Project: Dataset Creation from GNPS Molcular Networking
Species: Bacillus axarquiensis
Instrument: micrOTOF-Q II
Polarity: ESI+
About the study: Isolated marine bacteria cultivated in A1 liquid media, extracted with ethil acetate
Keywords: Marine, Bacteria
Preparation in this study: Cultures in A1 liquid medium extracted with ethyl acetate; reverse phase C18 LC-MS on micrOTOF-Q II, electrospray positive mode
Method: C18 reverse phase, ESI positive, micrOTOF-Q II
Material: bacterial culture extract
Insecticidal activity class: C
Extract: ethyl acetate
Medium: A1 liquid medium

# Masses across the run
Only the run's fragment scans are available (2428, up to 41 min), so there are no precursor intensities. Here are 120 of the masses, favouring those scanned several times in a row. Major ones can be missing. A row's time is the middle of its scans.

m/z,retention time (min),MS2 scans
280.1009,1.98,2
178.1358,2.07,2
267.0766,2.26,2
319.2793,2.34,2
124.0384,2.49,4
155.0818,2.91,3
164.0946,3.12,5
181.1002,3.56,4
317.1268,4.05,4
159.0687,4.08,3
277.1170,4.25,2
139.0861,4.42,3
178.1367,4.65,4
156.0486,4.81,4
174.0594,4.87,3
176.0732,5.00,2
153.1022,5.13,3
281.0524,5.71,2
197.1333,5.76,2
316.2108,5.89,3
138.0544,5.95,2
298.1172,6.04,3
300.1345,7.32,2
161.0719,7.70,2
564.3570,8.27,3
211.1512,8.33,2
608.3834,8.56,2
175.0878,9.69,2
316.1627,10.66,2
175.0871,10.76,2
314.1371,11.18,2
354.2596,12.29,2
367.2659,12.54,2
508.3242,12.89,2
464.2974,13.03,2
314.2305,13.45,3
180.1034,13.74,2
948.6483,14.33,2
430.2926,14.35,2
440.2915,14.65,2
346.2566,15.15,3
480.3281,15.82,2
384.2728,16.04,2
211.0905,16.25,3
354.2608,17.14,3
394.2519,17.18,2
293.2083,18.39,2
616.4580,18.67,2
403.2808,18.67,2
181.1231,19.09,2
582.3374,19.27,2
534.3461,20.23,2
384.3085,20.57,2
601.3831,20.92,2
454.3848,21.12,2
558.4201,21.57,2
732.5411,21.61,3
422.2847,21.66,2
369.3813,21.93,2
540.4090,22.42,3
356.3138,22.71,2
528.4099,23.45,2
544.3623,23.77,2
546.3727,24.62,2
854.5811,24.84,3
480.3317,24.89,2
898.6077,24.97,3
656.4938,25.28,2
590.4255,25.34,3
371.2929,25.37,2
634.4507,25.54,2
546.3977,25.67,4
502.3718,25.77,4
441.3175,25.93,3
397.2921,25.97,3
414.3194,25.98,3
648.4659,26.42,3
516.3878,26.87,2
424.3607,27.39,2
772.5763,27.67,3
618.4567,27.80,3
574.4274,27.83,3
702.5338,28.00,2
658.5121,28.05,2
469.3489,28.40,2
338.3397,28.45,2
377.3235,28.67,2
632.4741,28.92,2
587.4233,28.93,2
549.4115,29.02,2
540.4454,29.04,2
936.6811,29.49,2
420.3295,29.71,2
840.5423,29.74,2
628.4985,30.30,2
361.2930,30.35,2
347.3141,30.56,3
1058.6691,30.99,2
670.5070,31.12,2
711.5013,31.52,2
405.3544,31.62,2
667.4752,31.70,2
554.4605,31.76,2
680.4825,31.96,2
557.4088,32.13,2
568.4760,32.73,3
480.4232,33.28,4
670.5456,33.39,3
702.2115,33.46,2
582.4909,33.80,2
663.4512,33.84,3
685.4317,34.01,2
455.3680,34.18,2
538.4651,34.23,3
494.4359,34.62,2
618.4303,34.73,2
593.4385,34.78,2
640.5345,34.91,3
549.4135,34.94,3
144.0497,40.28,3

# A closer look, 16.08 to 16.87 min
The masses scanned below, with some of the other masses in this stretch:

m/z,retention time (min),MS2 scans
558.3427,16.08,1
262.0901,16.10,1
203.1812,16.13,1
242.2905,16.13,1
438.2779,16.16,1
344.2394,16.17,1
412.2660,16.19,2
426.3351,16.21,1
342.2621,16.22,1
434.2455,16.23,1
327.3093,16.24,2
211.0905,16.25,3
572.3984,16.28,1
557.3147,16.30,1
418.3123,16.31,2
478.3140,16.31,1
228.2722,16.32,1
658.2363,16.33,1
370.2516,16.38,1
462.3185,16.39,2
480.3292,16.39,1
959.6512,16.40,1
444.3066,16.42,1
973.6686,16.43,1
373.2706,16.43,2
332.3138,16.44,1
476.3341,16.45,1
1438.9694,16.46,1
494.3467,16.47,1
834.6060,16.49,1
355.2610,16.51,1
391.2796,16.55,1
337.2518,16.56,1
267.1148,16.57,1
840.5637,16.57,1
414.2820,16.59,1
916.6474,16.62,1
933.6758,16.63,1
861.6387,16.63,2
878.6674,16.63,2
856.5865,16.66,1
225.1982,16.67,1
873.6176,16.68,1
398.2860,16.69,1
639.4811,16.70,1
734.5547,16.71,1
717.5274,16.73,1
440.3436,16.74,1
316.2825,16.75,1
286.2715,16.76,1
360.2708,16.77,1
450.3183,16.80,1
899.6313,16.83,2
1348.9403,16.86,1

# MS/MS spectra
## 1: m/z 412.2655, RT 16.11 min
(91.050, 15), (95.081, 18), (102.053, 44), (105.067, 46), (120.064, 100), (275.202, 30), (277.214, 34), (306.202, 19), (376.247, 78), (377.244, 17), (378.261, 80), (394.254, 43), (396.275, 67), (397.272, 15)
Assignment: Best ion formula, uncertain: C22H38NO6+. (p = 0.70).
Fragment ions: 394.254 C22H36NO5+; 376.247 C22H34NO4+; 277.214 C18H29O2+; 275.202 C18H27O2+; 120.064 C4H10NO3+; 102.053 C4H8NO2+

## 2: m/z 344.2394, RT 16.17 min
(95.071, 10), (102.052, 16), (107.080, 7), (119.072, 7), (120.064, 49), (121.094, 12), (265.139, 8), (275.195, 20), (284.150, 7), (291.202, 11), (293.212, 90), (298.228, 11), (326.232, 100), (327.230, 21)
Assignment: Ranked ion formulas (unconfirmed): C18H34NO5+, score 0.88. Top candidate: [M+H]+ of C18H33NO5. Under C18H34NO5+: assigned product ions: 326.232 C18H32NO4+, 120.064 C4H10NO3+.

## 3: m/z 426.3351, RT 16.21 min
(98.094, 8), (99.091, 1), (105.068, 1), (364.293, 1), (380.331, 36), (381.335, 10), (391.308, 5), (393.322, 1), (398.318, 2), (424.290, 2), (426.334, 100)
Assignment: Best ion formula, uncertain: C28H44NO2+. (p = 0.89).
Fragment ions: 426.334 C28H44NO2+ (precursor); 380.331 C27H42N+

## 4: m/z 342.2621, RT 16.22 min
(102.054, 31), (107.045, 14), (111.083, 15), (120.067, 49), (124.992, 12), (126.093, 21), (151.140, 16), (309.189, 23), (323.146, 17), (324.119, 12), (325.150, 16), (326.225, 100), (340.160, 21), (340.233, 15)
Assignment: Best ion formula, uncertain: C19H36NO4+. A better scan would help confirm this. Much of the strong signal is not assigned to this ion.

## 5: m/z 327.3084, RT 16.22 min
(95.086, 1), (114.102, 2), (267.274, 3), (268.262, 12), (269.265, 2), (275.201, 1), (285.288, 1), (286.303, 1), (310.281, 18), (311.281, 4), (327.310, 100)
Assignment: Likely formula C18H38N4O ([M+H]+, ion C18H39N4O+). (p = 0.97).
Fragment ions: 327.310 C18H39N4O+ (precursor); 310.281 C18H36N3O+; 285.288 C17H37N2O+; 268.262 C17H34NO+; 114.102 C5H12N3+; 95.086 C7H11+
Candidates for C18H38N4O [M+H]+, with the chance of each: 5-(diaminomethylideneamino)-N-dodecylpentanamide, CCCCCCCCCCCCNC(=O)CCCCN=C(N)N: 9%; N-[4-(diaminomethylideneamino)butyl]tridecanamide, CCCCCCCCCCCCC(=O)NCCCCNC(=N)N (in silico): 6%; other: 85%

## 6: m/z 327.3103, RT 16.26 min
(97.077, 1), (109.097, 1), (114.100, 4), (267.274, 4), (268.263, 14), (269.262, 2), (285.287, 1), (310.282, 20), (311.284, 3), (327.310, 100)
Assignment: Likely formula C18H38N4O ([M+H]+, ion C18H39N4O+). (p = 0.97).
Fragment ions: 327.310 C18H39N4O+ (precursor); 310.282 C18H36N3O+; 285.287 C17H37N2O+; 268.263 C17H34NO+; 97.077 C5H9N2+
Candidates for C18H38N4O [M+H]+, with the chance of each: 5-(diaminomethylideneamino)-N-dodecylpentanamide, CCCCCCCCCCCCNC(=O)CCCCN=C(N)N: 9%; N-[4-(diaminomethylideneamino)butyl]tridecanamide, CCCCCCCCCCCCC(=O)NCCCCNC(=N)N (in silico): 6%; other: 85%

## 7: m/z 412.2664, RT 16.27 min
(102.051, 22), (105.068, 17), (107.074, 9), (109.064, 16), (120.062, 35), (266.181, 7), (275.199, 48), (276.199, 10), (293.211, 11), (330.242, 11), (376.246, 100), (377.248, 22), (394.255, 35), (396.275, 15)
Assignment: Best ion formula, uncertain: C22H38NO6+. (p = 0.70).
Fragment ions: 394.255 C22H36NO5+; 376.246 C22H34NO4+; 330.242 C21H32NO2+; 293.211 C18H29O3+; 275.199 C18H27O2+; 109.064 C7H9O+; 105.068 C8H9+

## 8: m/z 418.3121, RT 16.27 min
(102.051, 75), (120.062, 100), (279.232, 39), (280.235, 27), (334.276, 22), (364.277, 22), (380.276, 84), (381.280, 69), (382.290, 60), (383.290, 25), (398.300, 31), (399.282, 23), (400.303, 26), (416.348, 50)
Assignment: Best ion formula, uncertain: C22H44NO6+. A better scan would help confirm this.

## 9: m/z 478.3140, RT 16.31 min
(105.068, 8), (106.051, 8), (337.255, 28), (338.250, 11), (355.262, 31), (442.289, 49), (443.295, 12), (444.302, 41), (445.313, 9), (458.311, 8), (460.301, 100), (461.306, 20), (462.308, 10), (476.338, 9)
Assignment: Likely formula C27H43NO6 ([M+H]+, ion C27H44NO6+). (p = 0.76). Likely class: Steroids and steroid derivatives.
Fragment ions: 460.301 C27H42NO5+; 442.289 C27H40NO4+; 355.262 C24H35O2+; 338.250 C16H36NO6+; 337.255 C17H37O6+; 105.068 C8H9+

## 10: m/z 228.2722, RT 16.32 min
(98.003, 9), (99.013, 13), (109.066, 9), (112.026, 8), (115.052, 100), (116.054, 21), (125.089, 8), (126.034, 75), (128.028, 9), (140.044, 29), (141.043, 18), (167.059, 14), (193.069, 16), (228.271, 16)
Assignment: No confident match or formula.

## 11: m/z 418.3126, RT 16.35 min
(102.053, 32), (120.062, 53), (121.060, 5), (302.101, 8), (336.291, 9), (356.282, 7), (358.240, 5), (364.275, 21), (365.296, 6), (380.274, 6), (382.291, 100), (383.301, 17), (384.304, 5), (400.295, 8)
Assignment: Likely formula C22H43NO6 ([M+H]+, ion C22H44NO6+). (p = 0.95). Likely class: Carboxylic acids and derivatives.
Fragment ions: 382.291 C22H40NO4+; 356.282 C20H38NO4+; 336.291 C21H38NO2+; 102.053 C4H8NO2+
Candidates for C22H43NO6 [M+H]+, with the chance of each: 2-(9,10-dihydroxyoctadecanoylamino)-3-hydroxybutanoic acid, CCCCCCCCC(O)C(O)CCCCCCCC(=O)NC(C(=O)O)C(C)O: 11%; other: 89%

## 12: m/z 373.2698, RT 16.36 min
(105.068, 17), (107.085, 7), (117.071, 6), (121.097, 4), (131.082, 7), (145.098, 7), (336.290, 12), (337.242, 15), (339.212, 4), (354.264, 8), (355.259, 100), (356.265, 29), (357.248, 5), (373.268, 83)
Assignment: Ion formula C24H37O3+; adduct and structure open. (p = 0.95).
Fragment ions: 373.268 C24H37O3+ (precursor); 355.259 C24H35O2+; 117.071 C9H9+; 107.085 C8H11+; 105.068 C8H9+

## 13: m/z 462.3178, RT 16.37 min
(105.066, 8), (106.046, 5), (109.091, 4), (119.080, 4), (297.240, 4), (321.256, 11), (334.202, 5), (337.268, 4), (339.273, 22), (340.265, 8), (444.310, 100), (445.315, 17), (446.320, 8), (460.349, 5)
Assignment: Best ion formula, uncertain: C27H44NO5+. (p = 0.82).
Fragment ions: 444.310 C27H42NO4+; 340.265 C23H34NO+; 334.202 C19H28NO4+; 321.256 C24H33+

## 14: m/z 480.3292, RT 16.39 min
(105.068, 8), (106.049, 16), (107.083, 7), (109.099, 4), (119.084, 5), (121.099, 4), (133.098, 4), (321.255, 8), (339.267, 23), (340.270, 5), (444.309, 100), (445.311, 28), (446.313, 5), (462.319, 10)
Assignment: [M+H]+ of C27H45NO6; probably Ser-DCA, CC(CCC(=O)NC(CO)C(=O)O)C1CCC2C3CCC4CC(O)CCC4(C)C3CC(O)C12C or a near isomer. (p = 0.81). Likely class: Steroids and steroid derivatives.
Fragment ions: 462.319 C27H44NO5+; 444.309 C27H42NO4+; 339.267 C24H35O+; 321.255 C24H33+; 119.084 C9H11+; 106.049 C3H8NO3+; 105.068 C8H9+
Candidates for C27H45NO6 [M+H]+, with the chance of each: Ser-DCA, CC(CCC(=O)NC(CO)C(=O)O)C1CCC2C3CCC4CC(O)CCC4(C)C3CC(O)C12C: 14%; other: 86%

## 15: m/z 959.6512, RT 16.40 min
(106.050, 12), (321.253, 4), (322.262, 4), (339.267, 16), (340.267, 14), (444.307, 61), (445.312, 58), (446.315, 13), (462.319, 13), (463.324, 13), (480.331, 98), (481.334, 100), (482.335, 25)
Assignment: Comes out with scan 14, and together they fit one molecule, C27H45NO6, as [M+H]+ there and [2M+H]+ here. So this ion is probably C54H91N2O12+.
Fragment ions: 480.331 C27H46NO6+; 444.307 C27H42NO4+; 339.267 C24H35O+; 106.050 C3H8NO3+

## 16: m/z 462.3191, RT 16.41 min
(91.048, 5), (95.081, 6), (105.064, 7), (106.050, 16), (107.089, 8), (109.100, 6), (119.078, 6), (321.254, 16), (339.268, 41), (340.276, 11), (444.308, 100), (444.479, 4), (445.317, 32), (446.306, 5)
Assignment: Comes out with scan 14, and the two masses fit one molecule, C27H45NO6, as [M+H]+ there and [M+H-H2O]+ here. So this ion is probably C27H44NO5+.
Fragment ions: 444.308 C27H42NO4+; 339.268 C24H35O+; 321.254 C24H33+; 109.100 C8H13+; 106.050 C3H8NO3+

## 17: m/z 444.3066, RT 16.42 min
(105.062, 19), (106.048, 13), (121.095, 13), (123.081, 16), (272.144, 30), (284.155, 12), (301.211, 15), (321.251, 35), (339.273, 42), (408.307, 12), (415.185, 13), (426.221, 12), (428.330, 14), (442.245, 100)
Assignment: Ion formula C27H42NO4+; adduct and structure open. This ion alone may not settle the call. Much of the strong signal is not assigned to this ion.

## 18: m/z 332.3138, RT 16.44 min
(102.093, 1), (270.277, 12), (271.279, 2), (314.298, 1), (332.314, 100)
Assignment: Likely formula C19H41NO3 ([M+H]+, ion C19H42NO3+). (p = 0.84).
Fragment ions: 332.314 C19H42NO3+ (precursor); 270.277 C17H36NO+
Candidates for C19H41NO3 [M+H]+, with the chance of each: CCCCCCCCCCCCCN(CCO)CCOCCO (in silico): 16%; other: 84%

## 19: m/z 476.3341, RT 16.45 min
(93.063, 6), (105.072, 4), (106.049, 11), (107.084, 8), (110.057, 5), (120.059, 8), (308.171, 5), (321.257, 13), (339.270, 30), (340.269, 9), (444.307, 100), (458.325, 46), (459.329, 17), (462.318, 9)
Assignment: Ion formula C28H46NO5+; adduct and structure open. This ion alone may not settle the call. (p = 0.95).
Fragment ions: 462.318 C27H44NO5+; 458.325 C28H44NO4+; 444.307 C27H42NO4+; 339.270 C24H35O+; 107.084 C8H11+; 106.049 C3H8NO3+

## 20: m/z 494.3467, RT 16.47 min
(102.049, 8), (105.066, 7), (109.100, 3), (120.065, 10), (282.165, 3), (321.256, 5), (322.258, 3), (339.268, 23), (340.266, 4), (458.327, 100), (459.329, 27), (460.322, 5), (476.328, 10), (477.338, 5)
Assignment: Tentatively Thr-DCA, CC(O)C(NC(=O)CCC(C)C1CCC2C3CCC4CC(O)CCC4(C)C3CC(O)C12C)C(=O)O or a related isomer (C28H47NO6, [M+H]+). (p = 0.68). Likely class: Steroids and steroid derivatives.
Fragment ions: 458.327 C28H44NO4+; 120.065 C4H10NO3+

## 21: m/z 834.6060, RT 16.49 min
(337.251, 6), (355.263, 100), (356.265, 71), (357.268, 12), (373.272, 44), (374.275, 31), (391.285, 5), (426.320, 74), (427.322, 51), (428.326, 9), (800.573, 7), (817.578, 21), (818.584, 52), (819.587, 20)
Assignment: Ion formula C48H84NO10+; adduct and structure open. (p = 0.97). Likely class: Steroids and steroid derivatives.
Fragment ions: 817.578 C48H81O10+; 426.320 C24H44NO5+; 391.285 C24H39O4+; 373.272 C24H37O3+; 355.263 C24H35O2+; 337.251 C24H33O+

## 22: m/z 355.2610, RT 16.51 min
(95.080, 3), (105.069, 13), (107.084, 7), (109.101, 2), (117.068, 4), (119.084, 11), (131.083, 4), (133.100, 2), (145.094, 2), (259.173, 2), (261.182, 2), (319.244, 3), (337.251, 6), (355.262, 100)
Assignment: Best ion formula, uncertain: C24H35O2+. (p = 0.61).
Fragment ions: 355.262 C24H35O2+ (precursor); 337.251 C24H33O+; 319.244 C24H31+; 261.182 C17H25O2+; 133.100 C10H13+; 119.084 C9H11+; 117.068 C9H9+; 109.101 C8H13+; 107.084 C8H11+; 105.069 C8H9+

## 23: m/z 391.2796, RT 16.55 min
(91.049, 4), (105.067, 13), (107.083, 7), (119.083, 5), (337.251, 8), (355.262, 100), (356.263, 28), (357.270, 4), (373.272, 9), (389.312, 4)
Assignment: [M+H-H2O]+ of C24H40O5; probably cholic acid, CC(CCC(=O)O)C1CCC2C3C(O)CC4CC(O)CCC4(C)C3CC(O)C12C or a near isomer. (p = 0.75). Likely class: Steroids and steroid derivatives.
Fragment ions: 373.272 C24H37O3+; 355.262 C24H35O2+; 337.251 C24H33O+; 107.083 C8H11+

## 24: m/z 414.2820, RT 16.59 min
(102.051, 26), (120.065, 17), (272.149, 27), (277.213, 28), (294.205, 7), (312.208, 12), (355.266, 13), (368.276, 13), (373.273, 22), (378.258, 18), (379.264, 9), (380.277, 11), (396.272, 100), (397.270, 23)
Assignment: Neutral losses: H2O to 396.272, CH2O2 to 368.276. Fragments with one fitting formula: 120.065 C4H10NO3+.

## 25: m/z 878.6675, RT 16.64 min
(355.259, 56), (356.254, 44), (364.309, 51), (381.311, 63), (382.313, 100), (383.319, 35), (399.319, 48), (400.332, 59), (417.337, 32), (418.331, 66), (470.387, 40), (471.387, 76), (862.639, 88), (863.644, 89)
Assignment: No confident match or formula.

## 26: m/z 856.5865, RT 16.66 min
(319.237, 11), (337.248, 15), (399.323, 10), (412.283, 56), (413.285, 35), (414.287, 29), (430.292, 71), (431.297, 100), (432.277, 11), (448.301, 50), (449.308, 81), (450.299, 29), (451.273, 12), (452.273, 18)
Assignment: Best ion formula, uncertain: C50H82NO10+. (p = 0.58).
Fragment ions: 450.299 C29H40NO3+; 432.277 C25H38NO5+; 430.292 C26H40NO4+; 414.287 C22H40NO6+; 412.283 C26H38NO3+; 399.323 C27H43O2+; 337.248 C24H33O+; 319.237 C24H31+
Candidates for C50H81NO10 [M+H]+, with the chance of each: CC(CCC(=O)OC1CCC2(C)C(C1)CC(O)C1C2CC(O)C2(C)C(C(C)CCC(=O)NCC(=O)O)CCC12)C1CCC2C3C(O)CC4CC(O)CCC4(C)C3CC(O)C12C: 20%; CC(CCC(=O)NCC(=O)OC1CCC2(C)C(C1)CC(O)C1C2CC(O)C2(C)C(C(C)CCC(=O)O)CCC12)C1CCC2C3C(O)CC4CC(O)CCC4(C)C3CC(O)C12C: 19%; other: 61%

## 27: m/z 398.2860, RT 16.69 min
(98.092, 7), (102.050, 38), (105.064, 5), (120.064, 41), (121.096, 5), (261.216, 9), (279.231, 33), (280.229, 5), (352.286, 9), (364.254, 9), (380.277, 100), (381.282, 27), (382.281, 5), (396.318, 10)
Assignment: Likely formula C22H39NO5 ([M+H]+, ion C22H40NO5+). (p = 0.92).
Fragment ions: 380.277 C22H38NO4+; 352.286 C21H38NO3+; 280.229 C17H30NO2+; 279.231 C18H31O2+; 120.064 C4H10NO3+

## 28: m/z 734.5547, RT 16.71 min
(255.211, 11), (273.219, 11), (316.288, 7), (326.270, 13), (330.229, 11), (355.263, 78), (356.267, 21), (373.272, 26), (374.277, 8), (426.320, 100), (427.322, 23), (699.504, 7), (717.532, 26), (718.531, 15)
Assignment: Neutral losses: NH3 to 717.532. Ranked ion formulas (unconfirmed): C43H76NO8+, score 0.36.

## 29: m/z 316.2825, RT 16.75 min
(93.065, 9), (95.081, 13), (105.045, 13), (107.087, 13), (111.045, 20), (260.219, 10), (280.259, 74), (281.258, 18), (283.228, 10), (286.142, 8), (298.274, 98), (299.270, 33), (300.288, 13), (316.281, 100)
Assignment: Likely formula C18H37NO3 ([M+H]+, ion C18H38NO3+). (p = 0.78).
Fragment ions: 316.281 C18H38NO3+ (precursor); 298.274 C18H36NO2+; 280.259 C18H34NO+; 260.219 C14H30NO3+; 111.045 C6H7O2+
Candidates for C18H37NO3 [M+H]+, with the chance of each: Prosopine, CC(O)CCCCCCCCCCC1CCC(O)C(CO)N1: 22%; other: 78%

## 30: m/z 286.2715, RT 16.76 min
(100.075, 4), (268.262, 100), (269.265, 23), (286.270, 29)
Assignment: Likely formula C17H35NO2 ([M+H]+, ion C17H36NO2+). (p = 0.91).
Fragment ions: 286.270 C17H36NO2+ (precursor); 268.262 C17H34NO+

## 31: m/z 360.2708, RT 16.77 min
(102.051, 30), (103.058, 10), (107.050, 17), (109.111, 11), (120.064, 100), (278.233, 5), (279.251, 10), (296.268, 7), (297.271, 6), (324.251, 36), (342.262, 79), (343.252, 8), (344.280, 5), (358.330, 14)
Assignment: Best ion formula, uncertain: C19H38NO5+. (p = 0.65). Likely class: Carboxylic acids and derivatives.
Fragment ions: 342.262 C19H36NO4+; 324.251 C19H34NO3+; 278.233 C14H32NO4+; 120.064 C4H10NO3+; 107.050 C7H7O+
Candidates for C19H37NO5 [M+H]+, with the chance of each: CCCCCCCCCCCCC(O)CC(=O)NC(C(=O)O)C(C)O (in silico): 11%; other: 89%

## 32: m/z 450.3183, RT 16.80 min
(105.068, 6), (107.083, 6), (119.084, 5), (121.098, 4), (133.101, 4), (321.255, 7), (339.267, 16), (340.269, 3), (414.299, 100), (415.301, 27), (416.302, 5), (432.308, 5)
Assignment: Putatively glycodeoxycholic acid (C26H43NO5, [M+H]+): CC(CCC(=O)NCC(=O)O)C1CCC2C3CCC4CC(O)CCC4(C)C3CC(O)C12C The spectrum does not separate it from Glycohyodeoxycholic acid (CC(CCC(=O)NCC(=O)O)C1CCC2C3CC(O)C4CC(O)CCC4(C)C3CCC12C).
Fragment ions: 432.308 C26H42NO4+; 414.299 C26H40NO3+; 339.267 C24H35O+; 321.255 C24H33+

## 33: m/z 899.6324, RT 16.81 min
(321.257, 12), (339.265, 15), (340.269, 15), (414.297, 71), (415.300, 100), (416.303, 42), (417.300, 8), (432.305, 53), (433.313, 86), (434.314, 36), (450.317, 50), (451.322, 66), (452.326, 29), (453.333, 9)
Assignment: Elutes with scan 32, and the two masses fit one molecule, C26H43NO5, as [M+H]+ there and [2M+H]+ here. So this ion is probably C52H87N2O10+.
Fragment ions: 433.313 C23H45O7+; 417.300 C26H41O4+; 414.297 C26H40NO3+; 321.257 C24H33+

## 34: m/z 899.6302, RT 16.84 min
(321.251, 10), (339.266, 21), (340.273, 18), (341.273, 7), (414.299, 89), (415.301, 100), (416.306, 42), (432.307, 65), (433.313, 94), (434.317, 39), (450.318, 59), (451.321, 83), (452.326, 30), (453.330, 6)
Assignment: Appears at about the same time as scan 32, and together they fit one molecule, C26H43NO5, as [M+H]+ there and [2M+H]+ here. So this ion is probably C52H87N2O10+.
Fragment ions: 432.307 C26H42NO4+; 414.299 C26H40NO3+; 321.251 C19H33N2O2+

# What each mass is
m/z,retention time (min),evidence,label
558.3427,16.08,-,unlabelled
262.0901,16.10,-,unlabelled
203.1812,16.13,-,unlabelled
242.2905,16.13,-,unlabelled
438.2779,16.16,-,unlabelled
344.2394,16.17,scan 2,unlabelled
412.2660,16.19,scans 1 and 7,tentatively C22H38NO6+
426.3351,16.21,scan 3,tentatively C28H44NO2+
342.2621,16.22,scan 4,tentatively C19H36NO4+ (the spectrum may be mixed)
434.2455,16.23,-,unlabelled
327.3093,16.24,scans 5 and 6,probably C18H38N4O [M+H]+
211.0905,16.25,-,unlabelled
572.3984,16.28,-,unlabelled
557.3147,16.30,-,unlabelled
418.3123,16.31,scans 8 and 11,probably C22H43NO6 [M+H]+
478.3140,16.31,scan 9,probably C27H43NO6 [M+H]+
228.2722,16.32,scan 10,unlabelled
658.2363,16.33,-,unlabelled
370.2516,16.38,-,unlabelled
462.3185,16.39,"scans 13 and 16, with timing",probably [M+H-H2O]+ of the molecule that gives 480.3292 (likely Ser-DCA or an isomer)
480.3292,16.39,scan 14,"likely Ser-DCA or an isomer, C27H45NO6 [M+H]+"
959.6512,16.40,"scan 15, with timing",probably [2M+H]+ of the molecule that gives 480.3292 (likely Ser-DCA or an isomer)
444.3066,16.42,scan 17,probably C27H42NO4+ (the spectrum may be mixed)
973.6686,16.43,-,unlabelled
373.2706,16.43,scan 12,C24H37O3+
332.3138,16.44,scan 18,probably C19H41NO3 [M+H]+
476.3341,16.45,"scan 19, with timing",probably [M+H-H2O]+ of the molecule that gives 494.3467 (tentatively Thr-DCA or an isomer)
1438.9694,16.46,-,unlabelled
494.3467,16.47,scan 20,"tentatively Thr-DCA or an isomer, C28H47NO6 [M+H]+"
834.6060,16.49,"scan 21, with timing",probably [2M+NH4]+ of the molecule that gives 391.2796 (likely cholic acid or an isomer)
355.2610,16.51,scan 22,tentatively C24H35O2+
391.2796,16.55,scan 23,"likely cholic acid or an isomer, C24H40O5 [M+H-H2O]+"
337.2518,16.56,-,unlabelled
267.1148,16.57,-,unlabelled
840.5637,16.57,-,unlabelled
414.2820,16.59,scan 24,unlabelled
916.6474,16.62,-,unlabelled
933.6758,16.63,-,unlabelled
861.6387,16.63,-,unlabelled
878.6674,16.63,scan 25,unlabelled
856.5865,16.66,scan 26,tentatively C50H82NO10+
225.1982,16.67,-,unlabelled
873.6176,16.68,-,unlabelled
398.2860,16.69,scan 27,probably C22H39NO5 [M+H]+
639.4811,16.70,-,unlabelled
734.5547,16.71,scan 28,unlabelled
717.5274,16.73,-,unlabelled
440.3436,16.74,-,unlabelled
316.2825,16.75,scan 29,probably C18H37NO3 [M+H]+
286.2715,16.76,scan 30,probably C17H35NO2 [M+H]+
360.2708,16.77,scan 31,tentatively C19H38NO5+
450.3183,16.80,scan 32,"putatively glycodeoxycholic acid or an isomer, C26H43NO5 [M+H]+"
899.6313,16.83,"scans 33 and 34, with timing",probably [2M+H]+ of the molecule that gives 450.3183 (putatively glycodeoxycholic acid or an isomer)
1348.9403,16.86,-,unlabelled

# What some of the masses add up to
- At 16.39 min, 3 masses probably come from one molecule, likely Ser-DCA or an isomer (C27H45NO6): 480.3292 [M+H]+, 462.3185 [M+H-H2O]+ and 959.6512 [2M+H]+.
- At 16.47 min, 2 masses probably come from one molecule, tentatively Thr-DCA or an isomer (C28H47NO6): 494.3467 [M+H]+ and 476.3341 [M+H-H2O]+.
- At 16.55 min, 2 masses probably come from one molecule, likely cholic acid or an isomer (C24H40O5): 391.2796 [M+H-H2O]+ and 834.6060 [2M+NH4]+.
- At 16.80 min, 2 masses probably come from one molecule, putatively glycodeoxycholic acid or an isomer (C26H43NO5): 450.3183 [M+H]+ and 899.6313 [2M+H]+.